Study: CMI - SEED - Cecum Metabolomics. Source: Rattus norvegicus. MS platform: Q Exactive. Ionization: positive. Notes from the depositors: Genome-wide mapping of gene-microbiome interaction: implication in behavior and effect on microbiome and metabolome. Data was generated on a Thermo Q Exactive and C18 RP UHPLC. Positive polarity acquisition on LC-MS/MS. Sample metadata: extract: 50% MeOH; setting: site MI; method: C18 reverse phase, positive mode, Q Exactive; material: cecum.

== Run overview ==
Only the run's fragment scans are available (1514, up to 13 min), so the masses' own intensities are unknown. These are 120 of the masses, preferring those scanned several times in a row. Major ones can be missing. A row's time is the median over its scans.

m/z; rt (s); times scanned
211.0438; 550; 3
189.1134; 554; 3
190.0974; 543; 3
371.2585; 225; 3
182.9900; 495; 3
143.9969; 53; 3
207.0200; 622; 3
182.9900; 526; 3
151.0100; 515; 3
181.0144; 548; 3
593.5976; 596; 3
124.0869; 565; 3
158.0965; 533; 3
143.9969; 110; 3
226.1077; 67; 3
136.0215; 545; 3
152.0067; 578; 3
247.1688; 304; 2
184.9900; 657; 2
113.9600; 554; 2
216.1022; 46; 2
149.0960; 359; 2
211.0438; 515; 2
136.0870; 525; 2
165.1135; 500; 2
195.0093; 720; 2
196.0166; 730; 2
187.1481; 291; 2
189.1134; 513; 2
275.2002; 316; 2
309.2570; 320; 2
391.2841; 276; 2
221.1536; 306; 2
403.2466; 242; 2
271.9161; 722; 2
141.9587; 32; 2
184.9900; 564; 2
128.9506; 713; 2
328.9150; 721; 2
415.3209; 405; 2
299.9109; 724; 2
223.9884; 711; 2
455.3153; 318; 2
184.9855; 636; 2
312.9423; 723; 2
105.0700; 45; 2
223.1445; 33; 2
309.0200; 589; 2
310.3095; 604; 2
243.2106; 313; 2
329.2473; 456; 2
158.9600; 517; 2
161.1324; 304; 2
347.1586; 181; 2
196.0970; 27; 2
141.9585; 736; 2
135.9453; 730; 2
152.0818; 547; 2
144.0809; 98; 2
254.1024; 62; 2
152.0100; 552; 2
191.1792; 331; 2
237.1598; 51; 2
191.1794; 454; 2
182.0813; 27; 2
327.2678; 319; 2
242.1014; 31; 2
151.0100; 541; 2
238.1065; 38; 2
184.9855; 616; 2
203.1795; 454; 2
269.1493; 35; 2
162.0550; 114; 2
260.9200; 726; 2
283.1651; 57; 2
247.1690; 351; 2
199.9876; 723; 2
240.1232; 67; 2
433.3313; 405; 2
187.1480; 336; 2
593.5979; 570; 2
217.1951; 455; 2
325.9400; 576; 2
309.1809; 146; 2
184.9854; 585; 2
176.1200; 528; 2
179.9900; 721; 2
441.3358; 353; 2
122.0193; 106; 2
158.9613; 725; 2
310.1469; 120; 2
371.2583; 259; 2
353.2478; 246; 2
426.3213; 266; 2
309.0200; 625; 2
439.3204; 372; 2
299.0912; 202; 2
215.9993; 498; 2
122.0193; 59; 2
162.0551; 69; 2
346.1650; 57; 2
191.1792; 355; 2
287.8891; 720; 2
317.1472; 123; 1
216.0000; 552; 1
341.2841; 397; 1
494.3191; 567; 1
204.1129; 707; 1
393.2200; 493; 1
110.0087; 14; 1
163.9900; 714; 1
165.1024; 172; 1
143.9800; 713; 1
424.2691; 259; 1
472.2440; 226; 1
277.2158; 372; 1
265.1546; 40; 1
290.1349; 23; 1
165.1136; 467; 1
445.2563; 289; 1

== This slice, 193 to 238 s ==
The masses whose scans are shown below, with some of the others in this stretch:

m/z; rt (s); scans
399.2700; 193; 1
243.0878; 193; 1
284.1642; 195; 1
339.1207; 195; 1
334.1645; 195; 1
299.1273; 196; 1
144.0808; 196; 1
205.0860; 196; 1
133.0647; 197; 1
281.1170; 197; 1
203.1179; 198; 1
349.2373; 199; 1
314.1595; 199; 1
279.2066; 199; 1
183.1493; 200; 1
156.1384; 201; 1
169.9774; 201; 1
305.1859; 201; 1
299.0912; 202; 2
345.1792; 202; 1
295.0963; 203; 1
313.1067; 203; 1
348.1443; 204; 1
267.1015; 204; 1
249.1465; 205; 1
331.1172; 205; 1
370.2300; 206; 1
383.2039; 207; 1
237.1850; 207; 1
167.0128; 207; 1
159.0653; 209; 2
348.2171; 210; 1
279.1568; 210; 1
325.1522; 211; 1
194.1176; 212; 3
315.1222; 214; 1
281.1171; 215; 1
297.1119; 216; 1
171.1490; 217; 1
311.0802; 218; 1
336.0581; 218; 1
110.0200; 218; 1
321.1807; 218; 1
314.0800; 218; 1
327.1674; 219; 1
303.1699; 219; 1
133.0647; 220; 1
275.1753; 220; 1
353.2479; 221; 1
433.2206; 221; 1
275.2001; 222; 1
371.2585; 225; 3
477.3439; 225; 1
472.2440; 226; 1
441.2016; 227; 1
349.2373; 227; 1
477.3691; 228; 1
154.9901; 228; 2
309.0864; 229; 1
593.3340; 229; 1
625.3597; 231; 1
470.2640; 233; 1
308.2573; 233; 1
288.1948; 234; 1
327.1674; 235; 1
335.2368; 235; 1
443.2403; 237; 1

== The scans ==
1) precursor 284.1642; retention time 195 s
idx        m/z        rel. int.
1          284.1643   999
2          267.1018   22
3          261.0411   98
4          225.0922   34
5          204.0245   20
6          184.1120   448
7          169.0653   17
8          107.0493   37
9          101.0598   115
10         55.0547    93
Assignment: C18H22NO2+; most likely C18H22NO2 as [M]+. No structure assigned. Confidence 0.83.
Peak assignments: 55.0547 = C4H7+; 101.0598 = C5H9O2+; 107.0493 = C7H7O+; 184.1120 = C13H14N+; 284.1643 = C18H22NO2+ (precursor)
Candidates for C18H22NO2 [M]+, with the chance of each: 0.15 Cc1cc(-c2ccccc2)cc(C)[n+]1CCCCC(=O)O (in silico); 0.85 not listed

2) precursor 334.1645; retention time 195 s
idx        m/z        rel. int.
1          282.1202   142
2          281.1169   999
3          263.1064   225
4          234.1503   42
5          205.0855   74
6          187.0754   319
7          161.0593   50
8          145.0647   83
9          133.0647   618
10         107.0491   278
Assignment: C18H24NO5+; most likely C18H20O5 as [M+NH4]+. No structure assigned. Confidence 0.97.
Peak assignments: 107.0491 = C7H7O+; 133.0647 = C9H9O+; 145.0647 = C10H9O+; 161.0593 = C10H9O2+; 187.0754 = C12H11O2+; 205.0855 = C12H13O3+; 263.1064 = C18H15O2+; 281.1169 = C18H17O3+ (2 H2O + NH3 lost)

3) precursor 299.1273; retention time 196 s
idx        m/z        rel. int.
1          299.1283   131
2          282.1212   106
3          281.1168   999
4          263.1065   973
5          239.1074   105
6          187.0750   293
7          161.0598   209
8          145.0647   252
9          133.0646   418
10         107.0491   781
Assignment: Elutes with scan 2, and together they fit one molecule, C18H20O5, as [M+NH4]+ there and [M+H-H2O]+ here. From this scan alone: Putatively Enterolactone (C18H18O4, [M+H]+): O=C1OCC(Cc2cccc(O)c2)C1Cc1cccc(O)c1. Belongs to Lignans, neolignans and related compounds / Furanoid lignans.
Peak assignments: 107.0491 = C7H7O+ (piece *Cc1cccc(O)c1); 133.0646 = C9H9O+; 145.0647 = C10H9O+; 161.0598 = C10H9O2+; 187.0750 = C12H11O2+; 239.1074 = C16H15O2+ (C2H4O2 lost); 263.1065 = C18H15O2+ (2 H2O lost); 281.1168 = C18H17O3+ (H2O lost); 299.1283 = C18H19O4+ (precursor)

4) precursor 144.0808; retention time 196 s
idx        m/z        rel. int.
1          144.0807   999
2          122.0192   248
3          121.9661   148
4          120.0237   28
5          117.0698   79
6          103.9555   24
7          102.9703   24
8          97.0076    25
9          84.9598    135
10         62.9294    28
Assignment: Composition C10H10N+; not identified further. May be an in-source fragment.

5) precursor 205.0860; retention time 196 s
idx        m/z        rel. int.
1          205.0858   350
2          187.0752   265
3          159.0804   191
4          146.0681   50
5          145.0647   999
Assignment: Composition C12H13O3+; not identified further. Confidence 1.00.
Peak assignments: 145.0647 = C10H9O+ (C2H4O2 lost); 159.0804 = C11H11O+ (CH2O2 lost); 187.0752 = C12H11O2+ (H2O lost); 205.0858 = C12H13O3+ (precursor)

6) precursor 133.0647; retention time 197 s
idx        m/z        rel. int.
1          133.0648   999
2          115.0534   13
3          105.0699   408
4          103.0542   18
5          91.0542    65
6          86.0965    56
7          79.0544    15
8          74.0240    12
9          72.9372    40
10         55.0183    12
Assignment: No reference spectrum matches. No formula scored well. Losses from the precursor: CO to 105.0699, C2H2O to 91.0542. Low-mass fragments fit 105.0699 C8H9+, 91.0542 C7H7+, 86.0965 C5H12N+.

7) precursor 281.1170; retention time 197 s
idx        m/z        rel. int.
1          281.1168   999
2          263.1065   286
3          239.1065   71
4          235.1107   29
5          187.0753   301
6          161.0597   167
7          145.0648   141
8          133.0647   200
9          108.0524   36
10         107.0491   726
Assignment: Elutes with scan 3, and together they fit one molecule, C18H18O4, as [M+H]+ there and [M+H-H2O]+ here. That would make the ion C18H17O3+.
Peak assignments: 107.0491 = C7H7O+; 133.0647 = C9H9O+; 145.0648 = C10H9O+; 161.0597 = C10H9O2+; 187.0753 = C12H11O2+ (C6H6O lost); 239.1065 = C16H15O2+ (C2H2O lost); 263.1065 = C18H15O2+ (H2O lost); 281.1168 = C18H17O3+ (precursor)

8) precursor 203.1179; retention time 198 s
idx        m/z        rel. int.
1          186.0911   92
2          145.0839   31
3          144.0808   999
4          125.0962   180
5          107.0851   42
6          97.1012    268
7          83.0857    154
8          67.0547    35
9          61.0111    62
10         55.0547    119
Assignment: C12H15N2O+; most likely C12H14N2O as [M+H]+. No structure assigned. Confidence 0.89. Class: Indoles and derivatives. This scan alone may not settle the call.
Peak assignments: 55.0547 = C4H7+; 83.0857 = C6H11+; 107.0851 = C8H11+ (C4H4N2O lost); 125.0962 = C8H13O+ (C4H2N2 lost); 144.0808 = C10H10N+ (C2H5NO lost); 186.0911 = C12H12NO+ (NH3 lost)
Candidates for C12H14N2O [M+H]+, with the chance of each: 0.33 N-Acetyltryptamine, CC(=O)NCCc1c[nH]c2ccccc12; 0.67 not listed

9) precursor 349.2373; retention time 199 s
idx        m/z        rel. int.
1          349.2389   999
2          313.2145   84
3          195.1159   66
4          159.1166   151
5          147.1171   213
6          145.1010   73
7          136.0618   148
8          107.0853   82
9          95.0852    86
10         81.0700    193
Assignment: Tentatively Alfadolone, CC12CC(=O)C3C(CCC4CC(O)CCC43C)C1CCC2C(=O)CO or a related isomer (C21H32O4, [M+H]+). Confidence 0.51.
Peak assignments: 81.0700 = C6H9+; 95.0852 = C7H11+; 107.0853 = C8H11+; 145.1010 = C11H13+; 147.1171 = C11H15+; 159.1166 = C12H15+; 349.2389 = C21H33O4+ (precursor)
Candidates, with the chance of each: 0.30 Alfadolone, CC12CC(=O)C3C(CCC4CC(O)CCC43C)C1CCC2C(=O)CO as [M+H]+; 0.07 CC(=O)C1(O)CCC2C3CCC4CC(O)CCC4(C)C3C(=O)CC21C as [M+H]+; 0.05 CC(=O)C1CCC2C3CCC4CC(O)C(O)CC4(C)C3C(=O)CC12C as [M+H]+; 0.03 CC12CCC(O)CC1CCC1C2C(O)CC2(C)C1CCC2(O)C(=O)CO as [M+H-H2O]+; 0.55 not listed

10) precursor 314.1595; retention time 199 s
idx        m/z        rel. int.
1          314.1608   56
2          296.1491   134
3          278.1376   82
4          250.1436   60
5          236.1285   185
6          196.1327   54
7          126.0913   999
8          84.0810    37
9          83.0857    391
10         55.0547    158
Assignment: Composition C15H24NO6+; not identified further. Confidence 0.97. Class: Carboxylic acids and derivatives.
Peak assignments: 55.0547 = C4H7+; 83.0857 = C6H11+; 126.0913 = C7H12NO+; 196.1327 = C11H18NO2+; 236.1285 = C13H18NO3+ (C2H6O3 lost); 250.1436 = C14H20NO3+ (CH2O2 + H2O lost); 278.1376 = C15H20NO4+ (2 H2O lost); 296.1491 = C15H22NO5+ (H2O lost); 314.1608 = C15H24NO6+ (precursor)

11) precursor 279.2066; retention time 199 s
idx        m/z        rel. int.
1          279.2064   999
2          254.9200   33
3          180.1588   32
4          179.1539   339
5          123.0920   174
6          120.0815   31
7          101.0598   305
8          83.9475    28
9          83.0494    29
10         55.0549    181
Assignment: Best ion formula, uncertain: C16H27N2O2+. Confidence 0.87.
Peak assignments: 55.0549 = C4H7+; 83.0494 = C5H7O+; 101.0598 = C5H9O2+; 120.0815 = C8H10N+; 123.0920 = C7H11N2+; 179.1539 = C11H19N2+; 279.2064 = C16H27N2O2+ (precursor)

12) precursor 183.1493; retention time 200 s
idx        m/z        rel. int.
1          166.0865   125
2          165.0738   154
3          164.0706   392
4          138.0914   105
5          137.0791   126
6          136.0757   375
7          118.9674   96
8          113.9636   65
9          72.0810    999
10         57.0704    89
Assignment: Composition C10H19N2O+; not identified further. Some main peaks are unassigned, so the spectrum may be mixed.

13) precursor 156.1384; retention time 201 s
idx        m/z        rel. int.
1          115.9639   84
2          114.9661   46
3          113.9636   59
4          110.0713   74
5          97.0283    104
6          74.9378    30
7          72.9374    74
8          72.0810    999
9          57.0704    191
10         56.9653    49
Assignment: C9H18NO+; most likely C9H17NO as [M+H]+. No structure assigned. Confidence 0.78.
Peak assignments: 57.0704 = C4H9+ (C5H9NO lost); 72.0810 = C4H10N+ (C5H8O lost)

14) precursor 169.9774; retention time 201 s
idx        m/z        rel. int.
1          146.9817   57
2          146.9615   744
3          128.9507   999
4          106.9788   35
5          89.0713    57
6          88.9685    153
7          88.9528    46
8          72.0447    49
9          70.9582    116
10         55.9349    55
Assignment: Reads as inorganic or metal-containing ion. Confidence 0.80.

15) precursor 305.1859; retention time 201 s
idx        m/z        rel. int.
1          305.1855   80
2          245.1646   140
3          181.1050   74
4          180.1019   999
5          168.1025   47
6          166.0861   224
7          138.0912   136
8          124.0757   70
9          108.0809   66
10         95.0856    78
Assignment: Composition C17H25N2O3+; not identified further. Confidence 0.98.
Peak assignments: 95.0856 = C7H11+; 108.0809 = C7H10N+; 124.0757 = C7H10NO+; 138.0912 = C8H12NO+; 166.0861 = C9H12NO2+; 168.1025 = C9H14NO2+; 180.1019 = C10H14NO2+; 245.1646 = C15H21N2O+ (C2H4O2 lost); 305.1855 = C17H25N2O3+ (precursor)

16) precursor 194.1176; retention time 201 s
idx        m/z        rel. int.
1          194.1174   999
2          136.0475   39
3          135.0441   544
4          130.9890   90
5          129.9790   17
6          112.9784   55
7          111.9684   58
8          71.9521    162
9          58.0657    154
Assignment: C11H16NO2+; most likely C11H16NO2 as [M]+. No structure assigned. Confidence 0.81.
Peak assignments: 58.0657 = C3H8N+; 135.0441 = C8H7O2+ (C3H9N lost); 194.1174 = C11H16NO2+ (precursor)
Candidates for C11H16NO2 [M]+, with the chance of each: 0.48 (4-carboxyphenyl)methyl-trimethylazanium, C[N+](C)(C)Cc1ccc(C(=O)O)cc1; 0.03 (3-carboxyphenyl)methyl-trimethylazanium, C[N+](C)(C)Cc1cccc(C(=O)O)c1; 0.49 not listed

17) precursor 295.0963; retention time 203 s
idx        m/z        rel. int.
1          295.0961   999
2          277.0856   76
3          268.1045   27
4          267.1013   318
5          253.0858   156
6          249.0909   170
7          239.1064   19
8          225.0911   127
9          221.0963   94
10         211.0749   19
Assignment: Composition C18H15O4+; not identified further. Confidence 1.00.
Peak assignments: 211.0749 = C14H11O2+ (C4H4O2 lost); 221.0963 = C16H13O+ (C2H2O3 lost); 225.0911 = C15H13O2+ (C3H2O2 lost); 239.1064 = C16H15O2+ (C2O2 lost); 249.0909 = C17H13O2+ (CH2O2 lost); 253.0858 = C16H13O3+ (C2H2O lost); 267.1013 = C17H15O3+ (CO lost); 277.0856 = C18H13O3+ (H2O lost); 295.0961 = C18H15O4+ (precursor)

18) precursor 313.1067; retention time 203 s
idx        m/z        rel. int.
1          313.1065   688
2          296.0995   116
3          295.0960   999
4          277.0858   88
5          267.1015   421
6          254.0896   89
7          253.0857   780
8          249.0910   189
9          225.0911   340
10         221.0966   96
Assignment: C18H17O5+; most likely C18H16O5 as [M+H]+. No structure assigned. Confidence 0.90.
Peak assignments: 221.0966 = C16H13O+ (C2H4O4 lost); 225.0911 = C15H13O2+ (C3H4O3 lost); 249.0910 = C17H13O2+ (CH2O2 + H2O lost); 253.0857 = C16H13O3+ (C2H4O2 lost); 267.1015 = C17H15O3+ (CH2O2 lost); 277.0858 = C18H13O3+ (2 H2O lost); 295.0960 = C18H15O4+ (H2O lost); 313.1065 = C18H17O5+ (precursor)

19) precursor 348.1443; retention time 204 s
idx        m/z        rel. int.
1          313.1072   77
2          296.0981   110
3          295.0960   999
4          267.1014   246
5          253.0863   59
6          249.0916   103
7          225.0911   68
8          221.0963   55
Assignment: C18H22NO6+; most likely C18H18O6 as [M+NH4]+. No structure assigned. Confidence 0.96.
Peak assignments: 221.0963 = C16H13O+; 225.0911 = C15H13O2+; 249.0916 = C17H13O2+; 253.0863 = C16H13O3+; 267.1014 = C17H15O3+; 295.0960 = C18H15O4+ (2 H2O + NH3 lost); 313.1072 = C18H17O5+ (H2O + NH3 lost)
Candidates for C18H18O6 [M+NH4]+, with the chance of each: 0.09 O=C(O)CCc1ccc(O)c(-c2cc(CCC(=O)O)ccc2O)c1; 0.04 2,2-bis(3-hydroxyphenyl)hexanedioic acid, O=C(O)CCCC(C(=O)O)(c1cccc(O)c1)c1cccc(O)c1; 0.03 O=C(O)CCc1cccc(O)c1-c1c(O)cccc1CCC(=O)O (in silico); 0.84 not listed

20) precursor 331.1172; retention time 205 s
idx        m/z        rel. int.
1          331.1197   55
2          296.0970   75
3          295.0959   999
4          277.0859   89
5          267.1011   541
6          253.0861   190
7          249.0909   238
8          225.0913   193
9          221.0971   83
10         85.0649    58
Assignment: Elutes with scan 19, and the two masses fit one molecule, C18H18O6, as [M+NH4]+ there and [M+H]+ here. The ion is then C18H19O6+.
Peak assignments: 85.0649 = C5H9O+; 221.0971 = C16H13O+; 225.0913 = C15H13O2+; 249.0909 = C17H13O2+; 253.0861 = C16H13O3+ (C2H6O3 lost); 267.1011 = C17H15O3+ (CH2O2 + H2O lost); 277.0859 = C18H13O3+ (3 H2O lost); 295.0959 = C18H15O4+ (2 H2O lost); 331.1197 = C18H19O6+ (precursor)
Candidates for C18H18O6 [M+H]+, with the chance of each: 0.26 O=C(O)CCc1ccc(O)c(-c2cc(CCC(=O)O)ccc2O)c1; 0.08 O=C(O)CCc1ccc(Oc2cc(CCC(=O)O)ccc2O)cc1; 0.66 not listed

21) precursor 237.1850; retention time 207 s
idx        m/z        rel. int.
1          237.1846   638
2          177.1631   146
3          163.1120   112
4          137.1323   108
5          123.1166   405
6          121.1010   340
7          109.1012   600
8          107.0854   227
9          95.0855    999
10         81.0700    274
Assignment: Composition C15H25O2+; not identified further. Confidence 1.00.
Peak assignments: 81.0700 = C6H9+; 95.0855 = C7H11+; 107.0854 = C8H11+; 109.1012 = C8H13+; 121.1010 = C9H13+; 123.1166 = C9H15+; 137.1323 = C10H17+; 163.1120 = C11H15O+ (C4H10O lost); 177.1631 = C13H21+ (C2H4O2 lost); 237.1846 = C15H25O2+ (precursor)

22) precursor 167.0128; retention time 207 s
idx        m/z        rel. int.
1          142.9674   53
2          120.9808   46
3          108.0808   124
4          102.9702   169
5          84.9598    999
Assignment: Likely calcium adduct ion: CaC5H7N2O2+. Confidence 0.86.

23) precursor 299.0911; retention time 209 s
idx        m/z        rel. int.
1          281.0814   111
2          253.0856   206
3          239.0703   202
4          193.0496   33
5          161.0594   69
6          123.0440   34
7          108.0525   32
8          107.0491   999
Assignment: Composition C17H15O5+; not identified further. Confidence 1.00.
Peak assignments: 107.0491 = C7H7O+; 161.0594 = C10H9O2+; 239.0703 = C15H11O3+ (C2H4O2 lost); 253.0856 = C16H13O3+ (CH2O2 lost); 281.0814 = C17H13O4+ (H2O lost)

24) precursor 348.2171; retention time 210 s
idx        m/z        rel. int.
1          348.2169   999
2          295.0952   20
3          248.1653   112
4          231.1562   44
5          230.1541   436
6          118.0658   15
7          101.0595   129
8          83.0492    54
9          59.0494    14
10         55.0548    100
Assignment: Best ion formula, uncertain: C20H30NO4+. Confidence 0.89.
Peak assignments: 55.0548 = C4H7+; 83.0492 = C5H7O+; 101.0595 = C5H9O2+; 230.1541 = C15H20NO+; 248.1653 = C15H22NO2+; 348.2169 = C20H30NO4+ (precursor)

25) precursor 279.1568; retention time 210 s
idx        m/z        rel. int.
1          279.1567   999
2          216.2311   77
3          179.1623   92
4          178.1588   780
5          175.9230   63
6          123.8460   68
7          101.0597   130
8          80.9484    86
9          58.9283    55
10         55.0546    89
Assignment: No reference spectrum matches. No formula scored well. Low-mass fragments fit 101.0597 C5H9O2+, 55.0546 C4H7+.

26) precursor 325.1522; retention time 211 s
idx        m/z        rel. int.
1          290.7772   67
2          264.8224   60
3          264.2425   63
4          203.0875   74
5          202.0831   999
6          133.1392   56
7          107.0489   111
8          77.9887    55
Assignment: Best ion formula, uncertain: C17H22N2NaO3+. Confidence 0.62.
Peak assignments: 107.0489 = C7H7O+; 202.0831 = C10H13NNaO2+
Candidates for C17H22N2O3 [M+Na]+, with the chance of each: 0.11 trichostatin A, CC(C=CC(=O)NO)=CC(C)C(=O)c1ccc(N(C)C)cc1; 0.89 not listed

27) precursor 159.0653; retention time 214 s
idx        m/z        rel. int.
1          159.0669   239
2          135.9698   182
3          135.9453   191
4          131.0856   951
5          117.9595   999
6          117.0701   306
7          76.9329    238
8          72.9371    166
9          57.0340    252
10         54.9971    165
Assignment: Best ion formula, uncertain: C7H11O4+. This scan alone may not settle the call.

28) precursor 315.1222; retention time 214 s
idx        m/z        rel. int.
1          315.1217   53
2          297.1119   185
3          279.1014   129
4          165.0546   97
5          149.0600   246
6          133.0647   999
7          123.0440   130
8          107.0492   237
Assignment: C18H19O5+; most likely C18H18O5 as [M+H]+. No structure assigned. Confidence 0.99. Class: Furanoid lignans.
Peak assignments: 107.0492 = C7H7O+; 123.0440 = C7H7O2+; 133.0647 = C9H9O+; 149.0600 = C9H9O2+; 165.0546 = C9H9O3+; 279.1014 = C18H15O3+ (2 H2O lost); 297.1119 = C18H17O4+ (H2O lost); 315.1217 = C18H19O5+ (precursor)
Candidates for C18H18O5 [M+H]+, with the chance of each: 0.26 5-Hydroxyenterolactone, O=C1OCC(Cc2cccc(O)c2)C1Cc1cc(O)cc(O)c1; 0.10 4'-Hydroxyenterolactone, O=C1OCC(Cc2ccc(O)c(O)c2)C1Cc1cccc(O)c1; 0.08 4-Hydroxyenterolactone, O=C1OCC(Cc2cccc(O)c2)C1Cc1ccc(O)c(O)c1; 0.04 6'-Hydroxyenterolactone, O=C1OCC(Cc2cc(O)ccc2O)C1Cc1cccc(O)c1; 0.04 6-Hydroxyenterolactone, O=C1OCC(Cc2cccc(O)c2)C1Cc1cc(O)ccc1O; 0.48 not listed

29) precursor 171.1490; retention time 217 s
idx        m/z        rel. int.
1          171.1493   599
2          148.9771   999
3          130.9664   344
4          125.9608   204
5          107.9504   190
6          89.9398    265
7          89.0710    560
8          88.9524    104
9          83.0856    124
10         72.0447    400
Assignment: Best ion formula, uncertain: C9H19N2O+. Some main peaks are unassigned, so the spectrum may be mixed.

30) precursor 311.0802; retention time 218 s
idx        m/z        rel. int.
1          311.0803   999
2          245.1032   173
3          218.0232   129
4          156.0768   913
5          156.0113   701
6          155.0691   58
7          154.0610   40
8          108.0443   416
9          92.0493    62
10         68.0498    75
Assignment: Neutral formula C12H14N4O4S ([M+H]+); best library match Sulfadimethoxine, SMILES c1cc(N)ccc1S(=O)(=O)Nc1cc(OC)nc(OC)n1. The isomer Sulfadoxine (COc1ncnc(NS(=O)(=O)c2ccc(N)cc2)c1OC) fits about as well.
Peak assignments: 92.0493 = C6H6N+; 108.0443 = C6H6NO+; 154.0610 = C6H8N3O2+; 156.0113 = C6H6NO2S+; 156.0768 = C6H10N3O2+; 218.0232 = C6H8N3O4S+ (C6H7N lost); 245.1032 = C12H13N4O2+ (H2O2S lost); 311.0803 = C12H15N4O4S+ (precursor)

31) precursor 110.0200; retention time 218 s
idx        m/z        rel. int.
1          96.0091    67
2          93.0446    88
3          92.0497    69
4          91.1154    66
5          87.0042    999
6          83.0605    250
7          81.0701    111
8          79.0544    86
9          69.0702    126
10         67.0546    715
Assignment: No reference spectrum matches. No formula scored well.

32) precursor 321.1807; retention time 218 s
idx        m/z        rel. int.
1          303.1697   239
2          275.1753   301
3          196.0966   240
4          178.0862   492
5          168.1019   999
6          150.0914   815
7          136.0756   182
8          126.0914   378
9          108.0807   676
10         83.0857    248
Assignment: C17H25N2O4+; most likely C17H24N2O4 as [M+H]+. No structure assigned. Confidence 0.92.
Peak assignments: 83.0857 = C6H11+; 108.0807 = C7H10N+; 126.0914 = C7H12NO+; 136.0756 = C8H10NO+; 150.0914 = C9H12NO+; 168.1019 = C9H14NO2+; 178.0862 = C10H12NO2+; 196.0966 = C10H14NO3+; 275.1753 = C16H23N2O2+ (CH2O2 lost); 303.1697 = C17H23N2O3+ (H2O lost)

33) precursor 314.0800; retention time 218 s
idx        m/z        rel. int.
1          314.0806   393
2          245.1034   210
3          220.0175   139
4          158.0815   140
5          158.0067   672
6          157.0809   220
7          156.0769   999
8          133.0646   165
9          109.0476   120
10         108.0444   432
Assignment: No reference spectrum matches. No formula scored well. Low-mass fragments fit 158.0815 C7H12NO3+, 156.0769 C6H10N3O2+, 108.0444 C6H6NO+.

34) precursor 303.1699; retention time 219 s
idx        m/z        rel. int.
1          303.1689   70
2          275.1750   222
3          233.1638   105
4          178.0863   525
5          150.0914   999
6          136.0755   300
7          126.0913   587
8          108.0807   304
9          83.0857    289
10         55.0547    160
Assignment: Appears at about the same time as scan 32, and the two masses fit one molecule, C17H24N2O4, as [M+H]+ there and [M+H-H2O]+ here. That would make the ion C17H23N2O3+.
Peak assignments: 55.0547 = C4H7+; 83.0857 = C6H11+; 108.0807 = C7H10N+; 126.0913 = C7H12NO+; 136.0755 = C8H10NO+; 150.0914 = C9H12NO+; 178.0863 = C10H12NO2+; 275.1750 = C16H23N2O2+ (CO lost); 303.1689 = C17H23N2O3+ (precursor)

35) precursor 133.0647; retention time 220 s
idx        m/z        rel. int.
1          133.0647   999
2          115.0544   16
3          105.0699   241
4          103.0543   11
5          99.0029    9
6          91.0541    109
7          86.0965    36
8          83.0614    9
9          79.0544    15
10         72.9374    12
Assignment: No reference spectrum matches. No formula scored well. Losses from the precursor: CO to 105.0699, C2H2O to 91.0541. Low-mass fragments fit 115.0544 C9H7+, 105.0699 C8H9+, 91.0541 C7H7+, 86.0965 C5H12N+, 79.0544 C6H7+.

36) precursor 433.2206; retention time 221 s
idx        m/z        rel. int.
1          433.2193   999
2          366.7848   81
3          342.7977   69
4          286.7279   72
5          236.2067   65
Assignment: Best ion formula, uncertain: C22H34NaO7+. This scan alone may not settle the call.

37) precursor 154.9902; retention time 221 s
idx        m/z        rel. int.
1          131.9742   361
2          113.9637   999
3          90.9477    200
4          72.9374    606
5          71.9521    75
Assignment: Reads as inorganic or metal-containing ion. Confidence 0.80.

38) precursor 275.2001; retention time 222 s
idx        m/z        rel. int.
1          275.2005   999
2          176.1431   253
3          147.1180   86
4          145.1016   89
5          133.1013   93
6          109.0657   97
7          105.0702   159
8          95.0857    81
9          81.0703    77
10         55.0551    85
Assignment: Composition C18H27O2+; not identified further. Confidence 1.00.
Peak assignments: 55.0551 = C4H7+; 81.0703 = C6H9+; 95.0857 = C7H11+; 105.0702 = C8H9+; 109.0657 = C7H9O+; 133.1013 = C10H13+; 145.1016 = C11H13+; 275.2005 = C18H27O2+ (precursor)

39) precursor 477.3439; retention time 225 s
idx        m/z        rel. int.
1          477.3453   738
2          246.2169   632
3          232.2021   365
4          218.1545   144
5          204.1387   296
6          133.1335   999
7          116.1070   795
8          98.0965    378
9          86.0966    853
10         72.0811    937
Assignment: C26H45N4O4+; most likely C26H44N4O4 as [M+H]+. No structure assigned. Confidence 0.98. Class: Carboxylic acids and derivatives.
Peak assignments: 72.0811 = C4H10N+; 86.0966 = C5H12N+; 98.0965 = C6H12N+; 116.1070 = C6H14NO+; 133.1335 = C6H17N2O+; 204.1387 = C13H18NO+; 218.1545 = C14H20NO+; 232.2021 = C11H26N3O2+; 246.2169 = C12H28N3O2+; 477.3453 = C26H45N4O4+ (precursor)

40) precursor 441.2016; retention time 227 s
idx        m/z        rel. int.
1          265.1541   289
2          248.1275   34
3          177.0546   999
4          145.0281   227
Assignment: Level 3: C24H28N2O6 | [M+H]+ | Diferuloyl putrescine or isomer | COc1cc(C=CC(=O)NCCCCNC(=O)C=Cc2ccc(O)c(OC)c2)ccc1O. Class: Phenols.
Peak assignments: 145.0281 = C9H5O2+; 177.0546 = C10H9O3+; 248.1275 = C14H18NO3+; 265.1541 = C14H21N2O3+

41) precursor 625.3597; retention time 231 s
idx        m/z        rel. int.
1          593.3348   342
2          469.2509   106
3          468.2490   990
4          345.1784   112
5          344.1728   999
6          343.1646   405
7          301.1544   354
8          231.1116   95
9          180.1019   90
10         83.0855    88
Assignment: C34H49N4O7+; most likely C34H48N4O7 as [M+H]+. No structure assigned. Confidence 0.98. Class: Tetrapyrroles and derivatives.
Peak assignments: 83.0855 = C6H11+; 180.1019 = C10H14NO2+; 301.1544 = C17H21N2O3+; 343.1646 = C19H23N2O4+; 344.1728 = C19H24N2O4+•; 468.2490 = C26H34N3O5+; 593.3348 = C33H45N4O6+ (CH4O lost)

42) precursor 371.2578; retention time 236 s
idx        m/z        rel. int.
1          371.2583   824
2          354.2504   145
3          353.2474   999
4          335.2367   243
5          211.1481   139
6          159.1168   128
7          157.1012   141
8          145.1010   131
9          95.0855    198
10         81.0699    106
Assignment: Composition C24H35O3+; not identified further. Confidence 1.00.
Peak assignments: 81.0699 = C6H9+; 95.0855 = C7H11+; 145.1010 = C11H13+; 157.1012 = C12H13+; 159.1168 = C12H15+; 211.1481 = C16H19+; 335.2367 = C24H31O+ (2 H2O lost); 353.2474 = C24H33O2+ (H2O lost); 371.2583 = C24H35O3+ (precursor)

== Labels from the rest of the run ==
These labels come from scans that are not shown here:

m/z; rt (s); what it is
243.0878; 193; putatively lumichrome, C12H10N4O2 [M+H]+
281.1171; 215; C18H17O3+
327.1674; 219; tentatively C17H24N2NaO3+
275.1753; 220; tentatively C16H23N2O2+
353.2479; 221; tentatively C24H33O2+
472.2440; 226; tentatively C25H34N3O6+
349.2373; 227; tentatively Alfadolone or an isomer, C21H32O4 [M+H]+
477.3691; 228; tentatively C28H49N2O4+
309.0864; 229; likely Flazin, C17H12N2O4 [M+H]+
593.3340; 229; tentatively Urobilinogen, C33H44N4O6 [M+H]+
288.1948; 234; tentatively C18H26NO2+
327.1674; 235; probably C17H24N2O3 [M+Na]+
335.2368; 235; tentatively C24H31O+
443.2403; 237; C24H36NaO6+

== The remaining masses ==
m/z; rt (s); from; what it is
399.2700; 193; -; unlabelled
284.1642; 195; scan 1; probably C18H22NO2 [M]+
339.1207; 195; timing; probably [M+Na]+ of the molecule that gives 334.1645 (C18H20O5)
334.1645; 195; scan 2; probably C18H20O5 [M+NH4]+
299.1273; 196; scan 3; putatively Enterolactone, C18H18O4 [M+H]+
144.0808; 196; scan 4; probably C10H10N+
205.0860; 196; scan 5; C12H13O3+
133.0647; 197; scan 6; unlabelled
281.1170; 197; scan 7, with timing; probably [M+H-H2O]+ of the molecule that gives 299.1273 (putatively Enterolactone)
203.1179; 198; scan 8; probably C12H14N2O [M+H]+
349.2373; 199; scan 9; tentatively Alfadolone or an isomer, C21H32O4 [M+H]+
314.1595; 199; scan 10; C15H24NO6+
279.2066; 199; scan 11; tentatively C16H27N2O2+
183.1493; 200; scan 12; probably C10H19N2O+ (the spectrum may be mixed)
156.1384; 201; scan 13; probably C9H17NO [M+H]+
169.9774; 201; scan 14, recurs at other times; probably an inorganic or metal-containing ion (perhaps background, or a peak's tail)
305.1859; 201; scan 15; C17H25N2O3+
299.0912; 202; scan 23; C17H15O5+
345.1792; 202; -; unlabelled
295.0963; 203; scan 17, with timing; probably [M+H-2H2O]+ of the molecule that gives 331.1172 (C18H18O6)
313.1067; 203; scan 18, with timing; probably [M+H-H2O]+ of the molecule that gives 331.1172 (C18H18O6)
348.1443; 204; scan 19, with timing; probably [M+NH4]+ of the molecule that gives 331.1172 (C18H18O6)
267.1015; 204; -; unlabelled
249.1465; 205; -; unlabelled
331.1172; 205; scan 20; probably C18H18O6 [M+H]+
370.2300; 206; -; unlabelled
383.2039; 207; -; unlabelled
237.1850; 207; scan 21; C15H25O2+
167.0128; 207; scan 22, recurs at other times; probably a calcium adduct ion (perhaps background, or a peak's tail)
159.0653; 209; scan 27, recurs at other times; tentatively C7H11O4+ (perhaps background, or a peak's tail)
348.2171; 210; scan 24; tentatively C20H30NO4+
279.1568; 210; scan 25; unlabelled
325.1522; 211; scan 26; tentatively C17H22N2NaO3+
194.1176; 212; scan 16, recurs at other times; probably C11H16NO2 [M]+ (perhaps background, or a peak's tail)
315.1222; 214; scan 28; probably C18H18O5 [M+H]+
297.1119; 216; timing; probably [M+H-H2O]+ of the molecule that gives 315.1222 (C18H18O5)
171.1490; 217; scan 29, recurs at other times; tentatively C9H19N2O+ (the spectrum may be mixed) (perhaps background, or a peak's tail)
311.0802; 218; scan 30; putatively Sulfadimethoxine or an isomer, C12H14N4O4S [M+H]+, often an added standard
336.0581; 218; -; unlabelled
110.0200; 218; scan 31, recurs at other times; unlabelled (perhaps background, or a peak's tail)
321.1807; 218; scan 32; probably C17H24N2O4 [M+H]+
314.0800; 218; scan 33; unlabelled
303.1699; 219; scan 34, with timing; probably [M+H-H2O]+ of the molecule that gives 321.1807 (C17H24N2O4)
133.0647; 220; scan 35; unlabelled
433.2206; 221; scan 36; tentatively C22H34NaO7+
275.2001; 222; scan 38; C18H27O2+
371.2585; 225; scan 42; C24H35O3+
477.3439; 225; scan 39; probably C26H44N4O4 [M+H]+
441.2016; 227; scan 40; tentatively Diferuloyl putrescine or an isomer, C24H28N2O6 [M+H]+
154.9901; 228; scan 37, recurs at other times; probably an inorganic or metal-containing ion (perhaps background, or a peak's tail)
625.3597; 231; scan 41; probably C34H48N4O7 [M+H]+
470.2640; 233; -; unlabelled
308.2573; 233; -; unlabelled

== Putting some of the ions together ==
- At 195 s, 2 masses probably come from one molecule, C18H20O5: 334.1645 [M+NH4]+ and 339.1207 [M+Na]+.
- At 196 s, 2 masses probably come from one molecule, putatively Enterolactone (C18H18O4): 299.1273 [M+H]+ and 281.1170 [M+H-H2O]+.
- At 205 s, 4 masses probably come from one molecule, C18H18O6: 331.1172 [M+H]+, 348.1443 [M+NH4]+, 313.1067 [M+H-H2O]+ and 295.0963 [M+H-2H2O]+.
- At 214 s, 2 masses probably come from one molecule, C18H18O5: 315.1222 [M+H]+ and 297.1119 [M+H-H2O]+.
- At 218 s, 2 masses probably come from one molecule, C17H24N2O4: 321.1807 [M+H]+ and 303.1699 [M+H-H2O]+.